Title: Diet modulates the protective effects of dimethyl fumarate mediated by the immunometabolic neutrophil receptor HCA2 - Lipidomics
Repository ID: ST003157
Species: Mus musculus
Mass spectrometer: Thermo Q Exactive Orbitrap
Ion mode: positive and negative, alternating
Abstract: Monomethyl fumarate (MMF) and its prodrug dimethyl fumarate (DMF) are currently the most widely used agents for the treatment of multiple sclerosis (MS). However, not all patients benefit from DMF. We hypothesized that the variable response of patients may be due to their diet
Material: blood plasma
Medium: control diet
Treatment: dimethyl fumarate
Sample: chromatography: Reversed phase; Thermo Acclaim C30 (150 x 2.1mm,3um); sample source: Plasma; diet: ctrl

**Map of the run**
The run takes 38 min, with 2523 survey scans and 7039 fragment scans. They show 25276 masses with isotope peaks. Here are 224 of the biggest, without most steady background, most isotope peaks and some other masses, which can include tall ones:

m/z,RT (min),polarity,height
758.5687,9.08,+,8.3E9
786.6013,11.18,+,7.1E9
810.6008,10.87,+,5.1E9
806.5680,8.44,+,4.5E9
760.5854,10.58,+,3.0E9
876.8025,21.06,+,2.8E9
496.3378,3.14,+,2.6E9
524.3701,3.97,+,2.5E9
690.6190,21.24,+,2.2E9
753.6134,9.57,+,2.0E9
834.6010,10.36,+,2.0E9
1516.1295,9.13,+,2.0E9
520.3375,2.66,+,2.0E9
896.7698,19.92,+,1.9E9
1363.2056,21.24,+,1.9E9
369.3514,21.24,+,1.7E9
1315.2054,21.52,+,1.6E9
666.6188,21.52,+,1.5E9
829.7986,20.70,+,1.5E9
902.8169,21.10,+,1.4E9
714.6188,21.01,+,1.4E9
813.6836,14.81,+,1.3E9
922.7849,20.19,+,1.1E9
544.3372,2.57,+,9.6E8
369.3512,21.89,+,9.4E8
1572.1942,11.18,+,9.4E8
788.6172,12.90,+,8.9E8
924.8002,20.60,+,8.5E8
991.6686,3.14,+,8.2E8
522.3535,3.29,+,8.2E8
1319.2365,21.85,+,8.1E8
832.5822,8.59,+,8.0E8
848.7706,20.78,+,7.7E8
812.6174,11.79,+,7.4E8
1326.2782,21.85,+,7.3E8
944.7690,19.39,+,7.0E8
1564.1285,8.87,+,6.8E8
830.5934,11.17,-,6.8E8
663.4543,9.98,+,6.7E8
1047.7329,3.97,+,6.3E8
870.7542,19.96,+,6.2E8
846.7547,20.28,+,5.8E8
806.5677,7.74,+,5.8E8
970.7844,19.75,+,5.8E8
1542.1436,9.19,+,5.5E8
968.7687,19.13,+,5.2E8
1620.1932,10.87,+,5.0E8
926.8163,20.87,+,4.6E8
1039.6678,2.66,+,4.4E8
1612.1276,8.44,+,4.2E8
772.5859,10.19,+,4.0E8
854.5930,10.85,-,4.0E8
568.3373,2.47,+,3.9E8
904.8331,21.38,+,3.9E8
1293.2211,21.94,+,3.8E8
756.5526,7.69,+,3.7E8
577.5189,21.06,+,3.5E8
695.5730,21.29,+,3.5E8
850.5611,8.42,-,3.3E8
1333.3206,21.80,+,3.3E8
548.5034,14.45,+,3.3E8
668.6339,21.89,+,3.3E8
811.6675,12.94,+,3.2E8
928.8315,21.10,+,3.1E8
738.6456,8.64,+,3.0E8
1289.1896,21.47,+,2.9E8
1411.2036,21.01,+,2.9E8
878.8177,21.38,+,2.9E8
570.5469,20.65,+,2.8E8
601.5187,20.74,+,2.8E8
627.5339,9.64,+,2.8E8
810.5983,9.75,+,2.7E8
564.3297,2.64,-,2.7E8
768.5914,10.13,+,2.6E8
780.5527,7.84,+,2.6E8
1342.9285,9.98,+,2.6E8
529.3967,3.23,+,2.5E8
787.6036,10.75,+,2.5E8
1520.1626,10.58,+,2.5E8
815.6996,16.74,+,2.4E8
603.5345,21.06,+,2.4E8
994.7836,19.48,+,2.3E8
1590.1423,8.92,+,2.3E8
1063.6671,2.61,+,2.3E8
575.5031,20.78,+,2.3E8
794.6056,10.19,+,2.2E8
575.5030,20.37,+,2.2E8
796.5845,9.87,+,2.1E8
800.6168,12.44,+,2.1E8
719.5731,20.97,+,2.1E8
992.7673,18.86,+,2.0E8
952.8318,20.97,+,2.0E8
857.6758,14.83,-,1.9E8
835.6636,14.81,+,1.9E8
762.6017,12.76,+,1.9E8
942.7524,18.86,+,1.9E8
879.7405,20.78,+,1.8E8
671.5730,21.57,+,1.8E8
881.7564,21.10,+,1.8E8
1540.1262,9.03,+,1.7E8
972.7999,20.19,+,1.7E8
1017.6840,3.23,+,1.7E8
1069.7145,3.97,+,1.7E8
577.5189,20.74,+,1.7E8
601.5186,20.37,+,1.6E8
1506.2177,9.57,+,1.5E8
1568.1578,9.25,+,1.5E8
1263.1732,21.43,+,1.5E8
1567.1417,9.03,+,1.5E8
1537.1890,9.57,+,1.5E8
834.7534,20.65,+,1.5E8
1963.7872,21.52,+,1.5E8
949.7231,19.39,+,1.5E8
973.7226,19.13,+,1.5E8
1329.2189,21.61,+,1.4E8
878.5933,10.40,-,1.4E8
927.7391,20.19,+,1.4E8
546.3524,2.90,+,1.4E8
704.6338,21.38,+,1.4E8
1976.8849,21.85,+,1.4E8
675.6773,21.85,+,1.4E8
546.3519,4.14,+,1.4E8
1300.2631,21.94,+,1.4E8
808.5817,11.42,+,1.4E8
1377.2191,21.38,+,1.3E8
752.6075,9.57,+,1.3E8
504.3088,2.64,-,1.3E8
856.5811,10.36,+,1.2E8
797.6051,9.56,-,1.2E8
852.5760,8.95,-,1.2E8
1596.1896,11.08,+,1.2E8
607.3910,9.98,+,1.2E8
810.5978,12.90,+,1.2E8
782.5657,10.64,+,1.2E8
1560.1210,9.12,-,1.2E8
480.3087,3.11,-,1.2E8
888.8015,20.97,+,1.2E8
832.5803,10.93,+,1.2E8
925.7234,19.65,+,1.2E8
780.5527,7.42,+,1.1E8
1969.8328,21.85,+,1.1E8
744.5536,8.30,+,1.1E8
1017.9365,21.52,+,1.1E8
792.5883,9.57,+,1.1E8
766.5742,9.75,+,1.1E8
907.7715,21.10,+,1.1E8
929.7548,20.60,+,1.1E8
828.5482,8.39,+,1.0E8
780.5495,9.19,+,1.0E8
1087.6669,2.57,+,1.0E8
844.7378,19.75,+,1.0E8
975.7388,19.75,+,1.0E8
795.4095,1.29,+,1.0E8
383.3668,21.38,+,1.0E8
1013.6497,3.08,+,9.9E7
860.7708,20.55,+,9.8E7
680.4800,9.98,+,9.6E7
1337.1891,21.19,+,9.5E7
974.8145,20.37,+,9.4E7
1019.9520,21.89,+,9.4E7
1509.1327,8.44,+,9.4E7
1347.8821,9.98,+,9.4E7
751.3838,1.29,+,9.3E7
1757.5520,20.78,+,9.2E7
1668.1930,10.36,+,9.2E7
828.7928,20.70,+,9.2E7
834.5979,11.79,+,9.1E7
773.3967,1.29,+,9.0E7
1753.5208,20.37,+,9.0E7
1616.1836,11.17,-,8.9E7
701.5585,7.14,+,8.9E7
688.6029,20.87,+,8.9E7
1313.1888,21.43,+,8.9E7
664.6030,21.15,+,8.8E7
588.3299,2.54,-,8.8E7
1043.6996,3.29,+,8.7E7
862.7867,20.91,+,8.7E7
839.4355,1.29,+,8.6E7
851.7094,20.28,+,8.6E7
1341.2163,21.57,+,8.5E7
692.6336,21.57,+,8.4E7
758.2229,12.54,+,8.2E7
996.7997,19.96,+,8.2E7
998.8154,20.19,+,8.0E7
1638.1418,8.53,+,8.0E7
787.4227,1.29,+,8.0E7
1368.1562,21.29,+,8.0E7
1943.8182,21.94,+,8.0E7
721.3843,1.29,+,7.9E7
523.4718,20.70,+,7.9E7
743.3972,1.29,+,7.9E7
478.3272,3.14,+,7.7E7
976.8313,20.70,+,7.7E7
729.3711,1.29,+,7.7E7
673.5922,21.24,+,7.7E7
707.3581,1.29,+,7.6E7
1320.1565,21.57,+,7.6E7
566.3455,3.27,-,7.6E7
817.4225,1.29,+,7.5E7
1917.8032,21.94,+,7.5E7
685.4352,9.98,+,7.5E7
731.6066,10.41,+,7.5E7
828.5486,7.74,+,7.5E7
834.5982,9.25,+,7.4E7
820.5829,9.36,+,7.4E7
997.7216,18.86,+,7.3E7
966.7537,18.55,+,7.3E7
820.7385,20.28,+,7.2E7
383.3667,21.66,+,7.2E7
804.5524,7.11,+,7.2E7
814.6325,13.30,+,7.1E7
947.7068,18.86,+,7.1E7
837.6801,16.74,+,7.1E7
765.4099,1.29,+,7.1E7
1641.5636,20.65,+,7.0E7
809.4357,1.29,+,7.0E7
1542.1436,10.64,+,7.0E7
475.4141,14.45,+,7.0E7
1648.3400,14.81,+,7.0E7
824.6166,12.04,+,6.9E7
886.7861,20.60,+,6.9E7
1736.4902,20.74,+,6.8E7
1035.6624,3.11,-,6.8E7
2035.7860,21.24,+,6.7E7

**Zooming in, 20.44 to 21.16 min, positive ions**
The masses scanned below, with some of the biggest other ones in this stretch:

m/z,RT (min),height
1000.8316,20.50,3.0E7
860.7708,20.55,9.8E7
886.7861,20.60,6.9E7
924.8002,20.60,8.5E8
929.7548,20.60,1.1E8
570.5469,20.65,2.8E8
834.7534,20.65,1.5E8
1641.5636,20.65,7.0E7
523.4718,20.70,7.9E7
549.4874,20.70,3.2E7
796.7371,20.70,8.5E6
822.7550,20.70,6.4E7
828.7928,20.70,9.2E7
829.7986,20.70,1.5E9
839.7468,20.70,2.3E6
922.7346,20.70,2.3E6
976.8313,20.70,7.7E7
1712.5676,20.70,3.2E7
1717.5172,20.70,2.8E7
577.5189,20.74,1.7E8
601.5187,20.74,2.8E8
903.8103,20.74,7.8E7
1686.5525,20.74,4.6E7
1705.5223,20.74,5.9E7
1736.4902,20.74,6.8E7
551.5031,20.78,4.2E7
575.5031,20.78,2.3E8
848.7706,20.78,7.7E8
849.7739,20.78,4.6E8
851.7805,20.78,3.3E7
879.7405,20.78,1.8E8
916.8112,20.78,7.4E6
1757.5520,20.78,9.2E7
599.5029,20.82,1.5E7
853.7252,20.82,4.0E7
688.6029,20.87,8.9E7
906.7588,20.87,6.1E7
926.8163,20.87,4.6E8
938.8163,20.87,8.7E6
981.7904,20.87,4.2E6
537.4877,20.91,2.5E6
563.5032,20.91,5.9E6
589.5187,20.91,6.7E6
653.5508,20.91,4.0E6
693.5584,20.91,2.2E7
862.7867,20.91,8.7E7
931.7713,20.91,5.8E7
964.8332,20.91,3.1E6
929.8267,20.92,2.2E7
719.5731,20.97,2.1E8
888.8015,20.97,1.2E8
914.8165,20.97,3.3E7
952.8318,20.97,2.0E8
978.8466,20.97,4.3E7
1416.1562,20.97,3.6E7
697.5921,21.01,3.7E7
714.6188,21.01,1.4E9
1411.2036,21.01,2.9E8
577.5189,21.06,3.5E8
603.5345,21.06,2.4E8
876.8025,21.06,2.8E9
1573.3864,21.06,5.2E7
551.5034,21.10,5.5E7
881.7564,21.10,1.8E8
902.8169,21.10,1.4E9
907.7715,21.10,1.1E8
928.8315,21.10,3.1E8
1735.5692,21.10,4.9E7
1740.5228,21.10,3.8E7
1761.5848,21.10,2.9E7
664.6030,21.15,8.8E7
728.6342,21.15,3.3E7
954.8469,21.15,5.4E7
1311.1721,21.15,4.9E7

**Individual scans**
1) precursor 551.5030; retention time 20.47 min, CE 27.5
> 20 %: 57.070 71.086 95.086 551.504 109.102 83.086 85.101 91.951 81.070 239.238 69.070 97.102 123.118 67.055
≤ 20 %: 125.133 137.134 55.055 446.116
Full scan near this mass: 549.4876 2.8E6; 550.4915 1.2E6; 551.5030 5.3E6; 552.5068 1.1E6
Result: Ion formula C35H67O4+; adduct and structure open. Class: Glycerolipids.
Peak assignments: m/z 551.504 C35H67O4+ precursor; m/z 239.238 C16H31O+; m/z 137.134 C10H17+; m/z 125.133 C9H17+; m/z 123.118 C9H15+; m/z 109.102 C8H13+; m/z 97.102 C7H13+; m/z 95.086 C7H11+; m/z 85.101 C6H13+; m/z 83.086 C6H11+; m/z 81.070 C6H9+; m/z 71.086 C5H11+; m/z 69.070 C5H9+; m/z 67.055 C5H7+; m/z 57.070 C4H9+; m/z 55.055 C4H7+

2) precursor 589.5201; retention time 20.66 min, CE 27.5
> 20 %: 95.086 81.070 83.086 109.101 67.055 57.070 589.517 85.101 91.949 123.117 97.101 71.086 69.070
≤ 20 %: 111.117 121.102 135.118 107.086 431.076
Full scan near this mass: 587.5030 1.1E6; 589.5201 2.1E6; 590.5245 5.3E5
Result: C38H69O4+; most likely C38H70O5 as [M+H-H2O]+. No structure assigned. Class: Glycerolipids.
Peak assignments: m/z 589.517 C38H69O4+ precursor; m/z 135.118 C10H15+; m/z 123.117 C9H15+; m/z 121.102 C9H13+; m/z 111.117 C8H15+; m/z 109.101 C8H13+; m/z 107.086 C8H11+; m/z 97.101 C7H13+; m/z 95.086 C7H11+; m/z 85.101 C6H13+; m/z 83.086 C6H11+; m/z 81.070 C6H9+; m/z 71.086 C5H11+; m/z 69.070 C5H9+; m/z 67.055 C5H7+; m/z 57.070 C4H9+

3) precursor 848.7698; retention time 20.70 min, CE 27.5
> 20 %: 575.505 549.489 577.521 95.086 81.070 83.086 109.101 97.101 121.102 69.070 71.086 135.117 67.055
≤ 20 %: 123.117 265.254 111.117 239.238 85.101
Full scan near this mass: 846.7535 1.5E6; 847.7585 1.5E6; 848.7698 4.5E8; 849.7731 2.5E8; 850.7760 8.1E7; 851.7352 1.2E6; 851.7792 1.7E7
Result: [M+NH4]+ of TG 50:2, C53H98O6 (rule-based lipid annotation).
Peak assignments: m/z 577.521 C37H69O4+; m/z 575.505 C37H67O4+; m/z 549.489 C35H65O4+; m/z 265.254 C18H33O+; m/z 239.238 C16H31O+; m/z 135.117 C10H15+; m/z 123.117 C9H15+; m/z 121.102 C9H13+; m/z 111.117 C8H15+; m/z 109.101 C8H13+; m/z 97.101 C7H13+; m/z 95.086 C7H11+; m/z 85.101 C6H13+; m/z 83.086 C6H11+; m/z 81.070 C6H9+; m/z 71.086 C5H11+; m/z 69.070 C5H9+; m/z 67.055 C5H7+

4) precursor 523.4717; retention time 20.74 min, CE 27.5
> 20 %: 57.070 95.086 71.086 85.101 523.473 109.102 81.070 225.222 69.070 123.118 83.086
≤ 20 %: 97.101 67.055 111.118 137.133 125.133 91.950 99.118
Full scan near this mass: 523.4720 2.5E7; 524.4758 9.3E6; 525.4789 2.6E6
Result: C33H63O4+; most likely C33H64O5 as [M+H-H2O]+. No structure assigned.
Peak assignments: m/z 523.473 C33H63O4+ precursor; m/z 225.222 C15H29O+; m/z 137.133 C10H17+; m/z 125.133 C9H17+; m/z 123.118 C9H15+; m/z 111.118 C8H15+; m/z 109.102 C8H13+; m/z 99.118 C7H15+; m/z 97.101 C7H13+; m/z 95.086 C7H11+; m/z 85.101 C6H13+; m/z 83.086 C6H11+; m/z 81.070 C6H9+; m/z 71.086 C5H11+; m/z 69.070 C5H9+; m/z 67.055 C5H7+; m/z 57.070 C4H9+

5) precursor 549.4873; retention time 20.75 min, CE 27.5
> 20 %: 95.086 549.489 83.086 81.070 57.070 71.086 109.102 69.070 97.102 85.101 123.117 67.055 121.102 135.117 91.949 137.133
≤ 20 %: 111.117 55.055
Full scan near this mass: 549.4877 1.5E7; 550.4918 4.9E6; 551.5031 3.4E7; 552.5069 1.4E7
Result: Ion formula C35H65O4+; adduct and structure open. Class: Glycerolipids.
Peak assignments: m/z 549.489 C35H65O4+ precursor; m/z 137.133 C10H17+; m/z 135.117 C10H15+; m/z 123.117 C9H15+; m/z 121.102 C9H13+; m/z 111.117 C8H15+; m/z 109.102 C8H13+; m/z 97.102 C7H13+; m/z 95.086 C7H11+; m/z 85.101 C6H13+; m/z 83.086 C6H11+; m/z 81.070 C6H9+; m/z 71.086 C5H11+; m/z 69.070 C5H9+; m/z 67.055 C5H7+; m/z 57.070 C4H9+; m/z 55.055 C4H7+

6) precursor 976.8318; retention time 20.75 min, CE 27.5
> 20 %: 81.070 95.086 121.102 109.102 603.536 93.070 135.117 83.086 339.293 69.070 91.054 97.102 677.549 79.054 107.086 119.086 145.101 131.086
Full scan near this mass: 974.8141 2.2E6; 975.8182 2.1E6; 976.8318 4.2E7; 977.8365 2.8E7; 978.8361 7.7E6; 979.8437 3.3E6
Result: Ion formula C63H110NO6+; adduct and structure open. Class: Glycerolipids.
Peak assignments: m/z 677.549 C45H73O4+; m/z 603.536 C39H71O4+; m/z 145.101 C11H13+; m/z 135.117 C10H15+; m/z 131.086 C10H11+; m/z 121.102 C9H13+; m/z 119.086 C9H11+; m/z 109.102 C8H13+; m/z 107.086 C8H11+; m/z 97.102 C7H13+; m/z 95.086 C7H11+; m/z 93.070 C7H9+; m/z 91.054 C7H7+; m/z 83.086 C6H11+; m/z 81.070 C6H9+; m/z 79.054 C6H7+; m/z 69.070 C5H9+

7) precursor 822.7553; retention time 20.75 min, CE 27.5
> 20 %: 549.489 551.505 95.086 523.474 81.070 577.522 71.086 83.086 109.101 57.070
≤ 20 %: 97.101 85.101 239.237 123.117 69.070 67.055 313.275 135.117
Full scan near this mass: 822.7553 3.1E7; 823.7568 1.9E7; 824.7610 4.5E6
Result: triacylglycerol; TG 48:1; C51H96O6; [M+NH4]+.
Peak assignments: m/z 577.522 C37H69O4+; m/z 551.505 C35H67O4+; m/z 549.489 C35H65O4+; m/z 523.474 C33H63O4+; m/z 313.275 C19H37O3+; m/z 239.237 C16H31O+; m/z 135.117 C10H15+; m/z 123.117 C9H15+; m/z 109.101 C8H13+; m/z 97.101 C7H13+; m/z 95.086 C7H11+; m/z 85.101 C6H13+; m/z 83.086 C6H11+; m/z 81.070 C6H9+; m/z 71.086 C5H11+; m/z 69.070 C5H9+; m/z 67.055 C5H7+; m/z 57.070 C4H9+

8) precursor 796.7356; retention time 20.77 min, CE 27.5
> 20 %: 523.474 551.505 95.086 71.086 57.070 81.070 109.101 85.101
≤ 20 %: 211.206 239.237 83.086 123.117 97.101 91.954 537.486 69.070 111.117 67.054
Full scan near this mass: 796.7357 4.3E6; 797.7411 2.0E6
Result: [M+NH4]+ of TG 46:0, C49H94O6 (rule-based lipid annotation). Sum composition; the individual chains are not resolved.
Peak assignments: m/z 551.505 C35H67O4+; m/z 537.486 C34H65O4+; m/z 523.474 C33H63O4+; m/z 239.237 C16H31O+; m/z 211.206 C14H27O+; m/z 123.117 C9H15+; m/z 111.117 C8H15+; m/z 109.101 C8H13+; m/z 97.101 C7H13+; m/z 95.086 C7H11+; m/z 85.101 C6H13+; m/z 83.086 C6H11+; m/z 81.070 C6H9+; m/z 71.086 C5H11+; m/z 69.070 C5H9+; m/z 67.054 C5H7+; m/z 57.070 C4H9+

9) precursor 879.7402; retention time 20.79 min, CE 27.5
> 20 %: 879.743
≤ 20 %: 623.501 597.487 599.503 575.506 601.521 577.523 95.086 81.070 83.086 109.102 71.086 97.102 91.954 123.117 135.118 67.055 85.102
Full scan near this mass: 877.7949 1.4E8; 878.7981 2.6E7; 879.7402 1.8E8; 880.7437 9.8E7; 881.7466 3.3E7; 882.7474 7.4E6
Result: C55H100NaO6+; most likely C55H100O6 as [M+Na]+. No structure assigned. Class: Glycerolipids.
Peak assignments: m/z 879.743 C55H100NaO6+ precursor; m/z 623.501 C39H68NaO4+; m/z 135.118 C10H15+; m/z 123.117 C9H15+; m/z 109.102 C8H13+; m/z 97.102 C7H13+; m/z 95.086 C7H11+; m/z 85.102 C6H13+; m/z 83.086 C6H11+; m/z 81.070 C6H9+; m/z 71.086 C5H11+; m/z 67.055 C5H7+

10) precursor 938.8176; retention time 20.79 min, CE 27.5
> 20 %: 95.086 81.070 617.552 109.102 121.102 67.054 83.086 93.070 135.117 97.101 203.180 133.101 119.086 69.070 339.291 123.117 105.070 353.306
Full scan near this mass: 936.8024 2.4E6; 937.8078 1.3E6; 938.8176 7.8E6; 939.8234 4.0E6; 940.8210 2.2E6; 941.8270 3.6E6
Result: Lipid: TG 57:6 (C60H104O6, [M+NH4]+).
Peak assignments: m/z 617.552 C40H73O4+; m/z 353.306 C22H41O3+; m/z 339.291 C21H39O3+; m/z 203.180 C15H23+; m/z 135.117 C10H15+; m/z 133.101 C10H13+; m/z 123.117 C9H15+; m/z 121.102 C9H13+; m/z 119.086 C9H11+; m/z 109.102 C8H13+; m/z 105.070 C8H9+; m/z 97.101 C7H13+; m/z 95.086 C7H11+; m/z 93.070 C7H9+; m/z 83.086 C6H11+; m/z 81.070 C6H9+; m/z 69.070 C5H9+; m/z 67.054 C5H7+

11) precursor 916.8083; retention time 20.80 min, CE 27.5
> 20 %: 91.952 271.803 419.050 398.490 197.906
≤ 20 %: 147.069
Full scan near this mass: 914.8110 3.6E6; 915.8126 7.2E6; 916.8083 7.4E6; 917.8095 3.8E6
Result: Tentative composition C58H108NO6+. The selected precursor is its M+2 isotope peak.

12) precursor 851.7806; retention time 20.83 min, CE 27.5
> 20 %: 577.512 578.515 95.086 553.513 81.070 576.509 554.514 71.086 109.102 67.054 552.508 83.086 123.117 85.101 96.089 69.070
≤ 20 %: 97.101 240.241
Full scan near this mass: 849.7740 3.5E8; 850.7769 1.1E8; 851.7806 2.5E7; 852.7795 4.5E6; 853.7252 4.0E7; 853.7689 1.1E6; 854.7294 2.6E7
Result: Tentative composition C52H103N2O6+. Another ion of the same compound would help confirm this.
Peak assignments: m/z 578.515 C36H68NO4+; m/z 577.512 C36H67NO4+•; m/z 554.514 C34H68NO4+; m/z 123.117 C9H15+; m/z 109.102 C8H13+; m/z 97.101 C7H13+; m/z 95.086 C7H11+; m/z 85.101 C6H13+; m/z 83.086 C6H11+; m/z 81.070 C6H9+; m/z 71.086 C5H11+; m/z 69.070 C5H9+; m/z 67.054 C5H7+

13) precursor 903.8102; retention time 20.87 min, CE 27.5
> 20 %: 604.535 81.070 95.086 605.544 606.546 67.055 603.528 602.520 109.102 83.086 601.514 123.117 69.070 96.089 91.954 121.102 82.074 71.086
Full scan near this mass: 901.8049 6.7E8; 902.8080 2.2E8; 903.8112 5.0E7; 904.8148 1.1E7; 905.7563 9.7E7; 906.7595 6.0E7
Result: Ion formula C56H107N2O6+; adduct and structure open. Another ion of the same compound would help confirm this.
Peak assignments: m/z 606.546 C38H72NO4+; m/z 605.544 C38H71NO4+•; m/z 604.535 C38H70NO4+; m/z 603.528 C38H69NO4+•; m/z 602.520 C38H68NO4+; m/z 601.514 C34H69N2O6+; m/z 123.117 C9H15+; m/z 121.102 C9H13+; m/z 109.102 C8H13+; m/z 95.086 C7H11+; m/z 83.086 C6H11+; m/z 81.070 C6H9+; m/z 71.086 C5H11+; m/z 69.070 C5H9+; m/z 67.055 C5H7+

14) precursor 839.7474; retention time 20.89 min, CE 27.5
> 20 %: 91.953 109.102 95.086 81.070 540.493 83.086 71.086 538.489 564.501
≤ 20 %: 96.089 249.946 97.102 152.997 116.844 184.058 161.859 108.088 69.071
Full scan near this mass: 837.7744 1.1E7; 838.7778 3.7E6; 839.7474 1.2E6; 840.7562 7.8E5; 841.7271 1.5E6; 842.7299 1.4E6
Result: Fragments with one fitting formula: 109.102 C8H13+, 97.102 C7H13+, 95.086 C7H11+, 83.086 C6H11+, 81.070 C6H9+, 71.086 C5H11+, 69.071 C5H9+.

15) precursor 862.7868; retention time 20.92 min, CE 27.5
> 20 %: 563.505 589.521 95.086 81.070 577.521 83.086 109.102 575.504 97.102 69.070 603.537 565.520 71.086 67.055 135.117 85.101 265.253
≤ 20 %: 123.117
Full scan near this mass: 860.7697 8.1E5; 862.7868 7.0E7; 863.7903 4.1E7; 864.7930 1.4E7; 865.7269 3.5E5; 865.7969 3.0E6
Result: Lipid: TG 51:2 (C54H100O6, [M+NH4]+).
Peak assignments: m/z 603.537 C39H71O4+; m/z 589.521 C38H69O4+; m/z 577.521 C37H69O4+; m/z 575.504 C37H67O4+; m/z 565.520 C36H69O4+; m/z 563.505 C36H67O4+; m/z 265.253 C18H33O+; m/z 135.117 C10H15+; m/z 123.117 C9H15+; m/z 109.102 C8H13+; m/z 97.102 C7H13+; m/z 95.086 C7H11+; m/z 85.101 C6H13+; m/z 83.086 C6H11+; m/z 81.070 C6H9+; m/z 71.086 C5H11+; m/z 69.070 C5H9+; m/z 67.055 C5H7+

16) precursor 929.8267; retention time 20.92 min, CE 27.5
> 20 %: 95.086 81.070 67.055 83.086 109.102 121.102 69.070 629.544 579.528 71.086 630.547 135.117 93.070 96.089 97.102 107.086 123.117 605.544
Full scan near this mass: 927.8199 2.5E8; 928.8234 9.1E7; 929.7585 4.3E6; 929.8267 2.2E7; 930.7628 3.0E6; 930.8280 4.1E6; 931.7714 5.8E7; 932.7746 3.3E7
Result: Ion formula C58H109N2O6+; adduct and structure open. Another ion of the same compound would help confirm this.
Peak assignments: m/z 630.547 C40H72NO4+; m/z 629.544 C40H71NO4+•; m/z 605.544 C34H73N2O6+; m/z 135.117 C10H15+; m/z 123.117 C9H15+; m/z 121.102 C9H13+; m/z 109.102 C8H13+; m/z 107.086 C8H11+; m/z 97.102 C7H13+; m/z 95.086 C7H11+; m/z 93.070 C7H9+; m/z 83.086 C6H11+; m/z 81.070 C6H9+; m/z 71.086 C5H11+; m/z 69.070 C5H9+; m/z 67.055 C5H7+

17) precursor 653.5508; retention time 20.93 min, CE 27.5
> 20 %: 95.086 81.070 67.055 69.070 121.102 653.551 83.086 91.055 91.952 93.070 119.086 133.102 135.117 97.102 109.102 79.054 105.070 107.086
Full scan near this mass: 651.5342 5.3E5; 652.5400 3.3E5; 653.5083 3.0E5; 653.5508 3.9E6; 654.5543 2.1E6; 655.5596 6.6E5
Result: Ion formula C43H73O4+; adduct and structure open. Class: Glycerolipids.
Peak assignments: m/z 653.551 C43H73O4+ precursor; m/z 135.117 C10H15+; m/z 133.102 C10H13+; m/z 121.102 C9H13+; m/z 119.086 C9H11+; m/z 109.102 C8H13+; m/z 107.086 C8H11+; m/z 105.070 C8H9+; m/z 97.102 C7H13+; m/z 95.086 C7H11+; m/z 93.070 C7H9+; m/z 91.055 C7H7+; m/z 83.086 C6H11+; m/z 81.070 C6H9+; m/z 79.054 C6H7+; m/z 69.070 C5H9+; m/z 67.055 C5H7+

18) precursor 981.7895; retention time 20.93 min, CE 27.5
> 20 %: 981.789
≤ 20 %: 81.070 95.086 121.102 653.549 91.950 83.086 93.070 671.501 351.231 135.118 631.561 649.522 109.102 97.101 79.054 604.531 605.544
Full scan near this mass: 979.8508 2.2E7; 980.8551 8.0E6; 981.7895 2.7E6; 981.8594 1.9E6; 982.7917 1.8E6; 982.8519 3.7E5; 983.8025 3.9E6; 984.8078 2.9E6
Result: Tentative composition C63H106NaO6+.
Peak assignments: m/z 981.789 C63H106NaO6+ precursor; m/z 351.231 C22H32NaO2+; m/z 135.118 C10H15+; m/z 121.102 C9H13+; m/z 109.102 C8H13+; m/z 97.101 C7H13+; m/z 95.086 C7H11+; m/z 93.070 C7H9+; m/z 83.086 C6H11+; m/z 81.070 C6H9+; m/z 79.054 C6H7+

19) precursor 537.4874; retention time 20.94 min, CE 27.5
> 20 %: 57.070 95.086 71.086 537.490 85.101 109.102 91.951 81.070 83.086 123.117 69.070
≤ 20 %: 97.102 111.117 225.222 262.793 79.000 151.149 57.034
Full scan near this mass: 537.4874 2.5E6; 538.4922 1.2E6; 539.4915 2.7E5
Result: Tentative composition C34H65O4+.
Peak assignments: m/z 537.490 C34H65O4+ precursor; m/z 225.222 C15H29O+; m/z 151.149 C11H19+; m/z 123.117 C9H15+; m/z 111.117 C8H15+; m/z 109.102 C8H13+; m/z 97.102 C7H13+; m/z 95.086 C7H11+; m/z 85.101 C6H13+; m/z 83.086 C6H11+; m/z 81.070 C6H9+; m/z 71.086 C5H11+; m/z 69.070 C5H9+; m/z 57.070 C4H9+; m/z 57.034 C3H5O+

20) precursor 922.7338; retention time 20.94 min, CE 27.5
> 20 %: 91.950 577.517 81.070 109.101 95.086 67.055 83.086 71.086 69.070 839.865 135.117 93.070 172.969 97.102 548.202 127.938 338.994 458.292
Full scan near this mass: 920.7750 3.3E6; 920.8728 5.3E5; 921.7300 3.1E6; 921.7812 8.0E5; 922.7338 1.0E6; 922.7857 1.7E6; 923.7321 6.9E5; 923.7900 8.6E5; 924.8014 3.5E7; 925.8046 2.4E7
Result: Fragments with one fitting formula: 135.117 C10H15+, 109.101 C8H13+, 97.102 C7H13+, 95.086 C7H11+, 93.070 C7H9+, 83.086 C6H11+, 81.070 C6H9+, 71.086 C5H11+, 69.070 C5H9+, 67.055 C5H7+. The spectrum may be mixed.

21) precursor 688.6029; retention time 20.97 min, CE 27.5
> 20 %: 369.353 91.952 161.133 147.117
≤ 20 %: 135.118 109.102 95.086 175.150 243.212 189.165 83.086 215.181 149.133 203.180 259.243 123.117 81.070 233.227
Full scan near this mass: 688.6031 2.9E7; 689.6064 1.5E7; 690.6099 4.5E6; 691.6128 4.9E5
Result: CE 20:5, C47H74O2, [M+NH4]+; cholesteryl ester by its class-specific fragments.
Peak assignments: m/z 369.353 C27H45+; m/z 259.243 C19H31+; m/z 243.212 C18H27+; m/z 233.227 C17H29+; m/z 215.181 C16H23+; m/z 203.180 C15H23+; m/z 189.165 C14H21+; m/z 175.150 C13H19+; m/z 161.133 C12H17+; m/z 149.133 C11H17+; m/z 147.117 C11H15+; m/z 135.118 C10H15+; m/z 123.117 C9H15+; m/z 109.102 C8H13+; m/z 95.086 C7H11+; m/z 83.086 C6H11+; m/z 81.070 C6H9+

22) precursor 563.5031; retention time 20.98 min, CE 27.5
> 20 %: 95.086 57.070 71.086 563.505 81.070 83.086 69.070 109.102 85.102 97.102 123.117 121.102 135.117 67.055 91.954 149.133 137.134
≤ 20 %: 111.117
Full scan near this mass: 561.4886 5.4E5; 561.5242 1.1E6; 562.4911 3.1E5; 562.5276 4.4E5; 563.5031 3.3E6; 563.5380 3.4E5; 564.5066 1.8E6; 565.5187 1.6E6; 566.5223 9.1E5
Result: Elutes with scan 15, whose fragments include this mass, so it may be a piece broken off in the ion source. Going by this scan only: C36H67O4+; most likely C36H68O5 as [M+H-H2O]+. No structure assigned. Class: Glycerolipids.
Peak assignments: m/z 563.505 C36H67O4+ precursor; m/z 149.133 C11H17+; m/z 137.134 C10H17+; m/z 135.117 C10H15+; m/z 123.117 C9H15+; m/z 121.102 C9H13+; m/z 111.117 C8H15+; m/z 109.102 C8H13+; m/z 97.102 C7H13+; m/z 95.086 C7H11+; m/z 85.102 C6H13+; m/z 83.086 C6H11+; m/z 81.070 C6H9+; m/z 71.086 C5H11+; m/z 69.070 C5H9+; m/z 67.055 C5H7+; m/z 57.070 C4H9+

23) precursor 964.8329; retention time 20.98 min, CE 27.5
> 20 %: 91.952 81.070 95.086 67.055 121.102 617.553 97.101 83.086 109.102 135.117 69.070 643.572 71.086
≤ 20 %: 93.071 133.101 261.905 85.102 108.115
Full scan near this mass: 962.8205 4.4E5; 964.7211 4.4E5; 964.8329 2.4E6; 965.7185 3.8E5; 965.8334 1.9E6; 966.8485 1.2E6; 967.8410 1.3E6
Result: Tentative composition C62H110NO6+.
Peak assignments: m/z 617.553 C40H73O4+; m/z 135.117 C10H15+; m/z 133.101 C10H13+; m/z 121.102 C9H13+; m/z 109.102 C8H13+; m/z 97.101 C7H13+; m/z 95.086 C7H11+; m/z 93.071 C7H9+; m/z 85.102 C6H13+; m/z 83.086 C6H11+; m/z 81.070 C6H9+; m/z 71.086 C5H11+; m/z 69.070 C5H9+; m/z 67.055 C5H7+

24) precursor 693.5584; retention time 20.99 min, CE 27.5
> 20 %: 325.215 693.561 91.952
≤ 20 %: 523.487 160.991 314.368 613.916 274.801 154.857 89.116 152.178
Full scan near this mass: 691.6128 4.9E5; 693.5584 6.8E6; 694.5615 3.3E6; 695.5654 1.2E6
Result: Appears at about the same time as scan 21, and together they fit one molecule, C47H74O2, as [M+NH4]+ there and [M+Na]+ here. Likely the lipid CE 20:5 (C47H74O2, [M+Na]+). Another ion of the same compound would help confirm this.
Peak assignments: m/z 693.561 C47H74NaO2+ precursor; m/z 325.215 C20H30NaO2+

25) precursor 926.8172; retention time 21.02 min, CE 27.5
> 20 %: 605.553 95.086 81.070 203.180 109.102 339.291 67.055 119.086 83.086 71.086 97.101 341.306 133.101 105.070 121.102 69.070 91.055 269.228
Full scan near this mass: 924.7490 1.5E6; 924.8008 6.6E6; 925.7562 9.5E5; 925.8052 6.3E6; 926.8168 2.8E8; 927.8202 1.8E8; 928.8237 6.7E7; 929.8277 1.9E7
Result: Lipid: TG 56:5 (C59H104O6, [M+NH4]+). Only the total of carbons and double bonds is known.
Peak assignments: m/z 605.553 C39H73O4+; m/z 341.306 C21H41O3+; m/z 339.291 C21H39O3+; m/z 269.228 C20H29+; m/z 203.180 C15H23+; m/z 133.101 C10H13+; m/z 121.102 C9H13+; m/z 119.086 C9H11+; m/z 109.102 C8H13+; m/z 105.070 C8H9+; m/z 97.101 C7H13+; m/z 95.086 C7H11+; m/z 91.055 C7H7+; m/z 83.086 C6H11+; m/z 81.070 C6H9+; m/z 71.086 C5H11+; m/z 69.070 C5H9+; m/z 67.055 C5H7+

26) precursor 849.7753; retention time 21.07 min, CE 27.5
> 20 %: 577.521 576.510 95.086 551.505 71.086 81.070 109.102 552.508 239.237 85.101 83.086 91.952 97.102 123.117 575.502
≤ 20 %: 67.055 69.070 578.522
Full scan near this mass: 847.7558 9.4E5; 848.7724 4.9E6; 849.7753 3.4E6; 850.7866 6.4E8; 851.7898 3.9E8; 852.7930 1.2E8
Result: Tentative composition C53H102NO6+.

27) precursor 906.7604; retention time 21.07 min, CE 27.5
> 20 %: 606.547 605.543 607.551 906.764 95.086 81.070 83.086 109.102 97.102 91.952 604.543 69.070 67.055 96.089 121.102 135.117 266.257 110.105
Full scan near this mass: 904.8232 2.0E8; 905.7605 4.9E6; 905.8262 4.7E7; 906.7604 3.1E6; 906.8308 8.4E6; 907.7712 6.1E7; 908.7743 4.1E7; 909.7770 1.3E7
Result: Tentative composition C57H102NaO6+. Class: Glycerolipids. The selected precursor is its M+1 isotope peak. The spectrum may be mixed.

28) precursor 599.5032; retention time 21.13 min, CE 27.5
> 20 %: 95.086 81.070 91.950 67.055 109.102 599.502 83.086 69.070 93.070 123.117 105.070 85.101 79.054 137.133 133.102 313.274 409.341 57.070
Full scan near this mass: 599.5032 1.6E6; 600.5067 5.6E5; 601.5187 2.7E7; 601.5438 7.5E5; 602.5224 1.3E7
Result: This mass peaks at the same time as that of scan 9, which has this ion among its fragments, so it may be a piece broken off in the ion source. Going by this scan only: Tentative composition C39H67O4+.
Peak assignments: m/z 599.502 C39H67O4+ precursor; m/z 313.274 C19H37O3+; m/z 137.133 C10H17+; m/z 133.102 C10H13+; m/z 123.117 C9H15+; m/z 109.102 C8H13+; m/z 105.070 C8H9+; m/z 95.086 C7H11+; m/z 93.070 C7H9+; m/z 85.101 C6H13+; m/z 83.086 C6H11+; m/z 81.070 C6H9+; m/z 79.054 C6H7+; m/z 69.070 C5H9+; m/z 67.055 C5H7+; m/z 57.070 C4H9+

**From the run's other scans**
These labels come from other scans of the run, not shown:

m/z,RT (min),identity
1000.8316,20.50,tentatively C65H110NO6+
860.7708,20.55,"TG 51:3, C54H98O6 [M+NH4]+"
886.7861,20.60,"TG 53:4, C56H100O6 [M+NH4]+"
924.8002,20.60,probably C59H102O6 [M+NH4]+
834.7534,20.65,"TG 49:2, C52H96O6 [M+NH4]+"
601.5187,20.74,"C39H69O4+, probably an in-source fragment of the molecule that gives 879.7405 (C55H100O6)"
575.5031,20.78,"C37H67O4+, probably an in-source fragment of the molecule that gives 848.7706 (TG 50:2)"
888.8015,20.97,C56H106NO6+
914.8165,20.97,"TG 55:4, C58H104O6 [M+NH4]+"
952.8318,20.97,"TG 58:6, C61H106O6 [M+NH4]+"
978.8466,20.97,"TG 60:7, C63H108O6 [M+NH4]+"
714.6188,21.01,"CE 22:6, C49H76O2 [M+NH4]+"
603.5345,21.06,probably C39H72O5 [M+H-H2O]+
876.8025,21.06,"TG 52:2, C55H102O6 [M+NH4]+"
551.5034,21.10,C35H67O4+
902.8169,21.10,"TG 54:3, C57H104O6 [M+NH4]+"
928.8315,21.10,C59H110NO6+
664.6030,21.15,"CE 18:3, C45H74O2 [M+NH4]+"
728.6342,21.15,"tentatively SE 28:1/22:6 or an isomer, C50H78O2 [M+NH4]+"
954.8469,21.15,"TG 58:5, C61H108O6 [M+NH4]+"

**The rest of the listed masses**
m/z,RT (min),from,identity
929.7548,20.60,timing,probably [M+Na]+ of the molecule that gives 924.8002 (C59H102O6)
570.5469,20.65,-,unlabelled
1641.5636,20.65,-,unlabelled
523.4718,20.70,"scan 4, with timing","C33H63O4+, probably an in-source fragment of the molecule that gives 822.7550 (TG 48:1)"
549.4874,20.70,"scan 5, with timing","C35H65O4+, probably an in-source fragment of the molecule that gives 822.7550 (TG 48:1)"
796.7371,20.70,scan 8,"TG 46:0, C49H94O6 [M+NH4]+"
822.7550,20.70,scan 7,"TG 48:1, C51H96O6 [M+NH4]+"
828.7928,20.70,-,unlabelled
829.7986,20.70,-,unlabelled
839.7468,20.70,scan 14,unlabelled
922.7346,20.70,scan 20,unlabelled
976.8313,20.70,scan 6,C63H110NO6+
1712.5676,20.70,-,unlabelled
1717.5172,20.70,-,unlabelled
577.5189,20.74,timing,probably an in-source fragment of the molecule that gives 848.7706 (TG 50:2)
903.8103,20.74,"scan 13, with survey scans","probably an isotope peak of 900.8010, and not the ion that its scan alone suggests"
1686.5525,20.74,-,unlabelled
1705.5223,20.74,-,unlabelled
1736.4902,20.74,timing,probably [2M+Na]+ of the molecule that gives 879.7405 (C55H100O6)
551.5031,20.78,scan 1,C35H67O4+
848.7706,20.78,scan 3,"TG 50:2, C53H98O6 [M+NH4]+"
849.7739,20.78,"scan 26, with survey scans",probably an isotope peak of 848.7706
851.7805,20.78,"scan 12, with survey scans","probably an isotope peak of 848.7706, and not the ion that its scan alone suggests"
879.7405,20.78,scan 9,probably C55H100O6 [M+Na]+
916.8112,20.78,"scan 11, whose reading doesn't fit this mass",unlabelled
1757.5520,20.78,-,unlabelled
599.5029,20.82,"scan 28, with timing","C39H67O4+, probably an in-source fragment of the molecule that gives 879.7405 (C55H100O6)"
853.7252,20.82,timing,probably [M+Na]+ of the molecule that gives 848.7706 (TG 50:2)
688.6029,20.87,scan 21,"CE 20:5, C47H74O2 [M+NH4]+"
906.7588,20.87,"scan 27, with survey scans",probably an isotope peak of 905.7554
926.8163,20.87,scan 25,"TG 56:5, C59H104O6 [M+NH4]+"
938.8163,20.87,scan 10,"TG 57:6, C60H104O6 [M+NH4]+"
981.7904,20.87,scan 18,tentatively C63H106NaO6+
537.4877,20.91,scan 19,tentatively C34H65O4+
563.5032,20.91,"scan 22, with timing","C36H67O4+, probably an in-source fragment of the molecule that gives 862.7867 (TG 51:2)"
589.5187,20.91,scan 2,probably C38H70O5 [M+H-H2O]+
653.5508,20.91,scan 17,C43H73O4+
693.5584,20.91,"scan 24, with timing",probably [M+Na]+ of the molecule that gives 688.6029 (CE 20:5)
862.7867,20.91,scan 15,"TG 51:2, C54H100O6 [M+NH4]+"
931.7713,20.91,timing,probably [M+Na]+ of the molecule that gives 926.8163 (TG 56:5)
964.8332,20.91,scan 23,tentatively C62H110NO6+
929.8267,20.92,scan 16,probably C58H109N2O6+
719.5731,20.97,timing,probably [M+Na]+ of the molecule that gives 714.6188 (CE 22:6)
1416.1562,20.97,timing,probably [2M+Na]+ of the molecule that gives 714.6188 (CE 22:6)
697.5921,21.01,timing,probably [M+H]+ of the molecule that gives 714.6188 (CE 22:6)
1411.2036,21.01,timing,probably [2M+NH4]+ of the molecule that gives 714.6188 (CE 22:6)
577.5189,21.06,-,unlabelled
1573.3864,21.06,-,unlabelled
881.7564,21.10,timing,probably [M+Na]+ of the molecule that gives 876.8025 (TG 52:2)
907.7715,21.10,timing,probably [M+Na]+ of the molecule that gives 902.8169 (TG 54:3)
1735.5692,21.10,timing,probably [2M+NH4]+ of the molecule that gives 876.8025 (TG 52:2)
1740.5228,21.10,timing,probably [2M+Na]+ of the molecule that gives 876.8025 (TG 52:2)
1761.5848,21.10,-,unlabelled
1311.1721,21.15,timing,probably [2M+NH4]+ of the molecule that gives 664.6030 (CE 18:3)

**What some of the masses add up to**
- At 20.60 min, 2 masses probably come from one molecule, C59H102O6: 924.8002 [M+NH4]+ and 929.7548 [M+Na]+.
- At 20.70 min, 3 masses probably come from one molecule, TG 48:1 (C51H96O6): 822.7550 [M+NH4]+, 523.4718 fragment and 549.4874 fragment.
- At 20.78 min, 4 masses probably come from one molecule, TG 50:2 (C53H98O6): 848.7706 [M+NH4]+, 853.7252 [M+Na]+, 575.5031 fragment and 577.5189 fragment.
- At 20.78 min, 4 masses probably come from one molecule, C55H100O6: 879.7405 [M+Na]+, 1736.4902 [2M+Na]+, 599.5029 fragment and 601.5187 fragment.
- At 20.87 min, 2 masses probably come from one molecule, TG 56:5 (C59H104O6): 926.8163 [M+NH4]+ and 931.7713 [M+Na]+.
- At 20.87 min, 2 masses probably come from one molecule, CE 20:5 (C47H74O2): 688.6029 [M+NH4]+ and 693.5584 [M+Na]+.
- At 20.91 min, 2 masses probably come from one molecule, TG 51:2 (C54H100O6): 862.7867 [M+NH4]+ and 563.5032 fragment.
- At 21.01 min, 5 masses probably come from one molecule, CE 22:6 (C49H76O2): 714.6188 [M+NH4]+, 697.5921 [M+H]+, 719.5731 [M+Na]+, 1416.1562 [2M+Na]+ and 1411.2036 [2M+NH4]+.
- At 21.06 min, 4 masses probably come from one molecule, TG 52:2 (C55H102O6): 876.8025 [M+NH4]+, 881.7564 [M+Na]+, 1740.5228 [2M+Na]+ and 1735.5692 [2M+NH4]+.
- At 21.10 min, 2 masses probably come from one molecule, TG 54:3 (C57H104O6): 902.8169 [M+NH4]+ and 907.7715 [M+Na]+.
- At 21.15 min, 2 masses probably come from one molecule, CE 18:3 (C45H74O2): 664.6030 [M+NH4]+ and 1311.1721 [2M+NH4]+.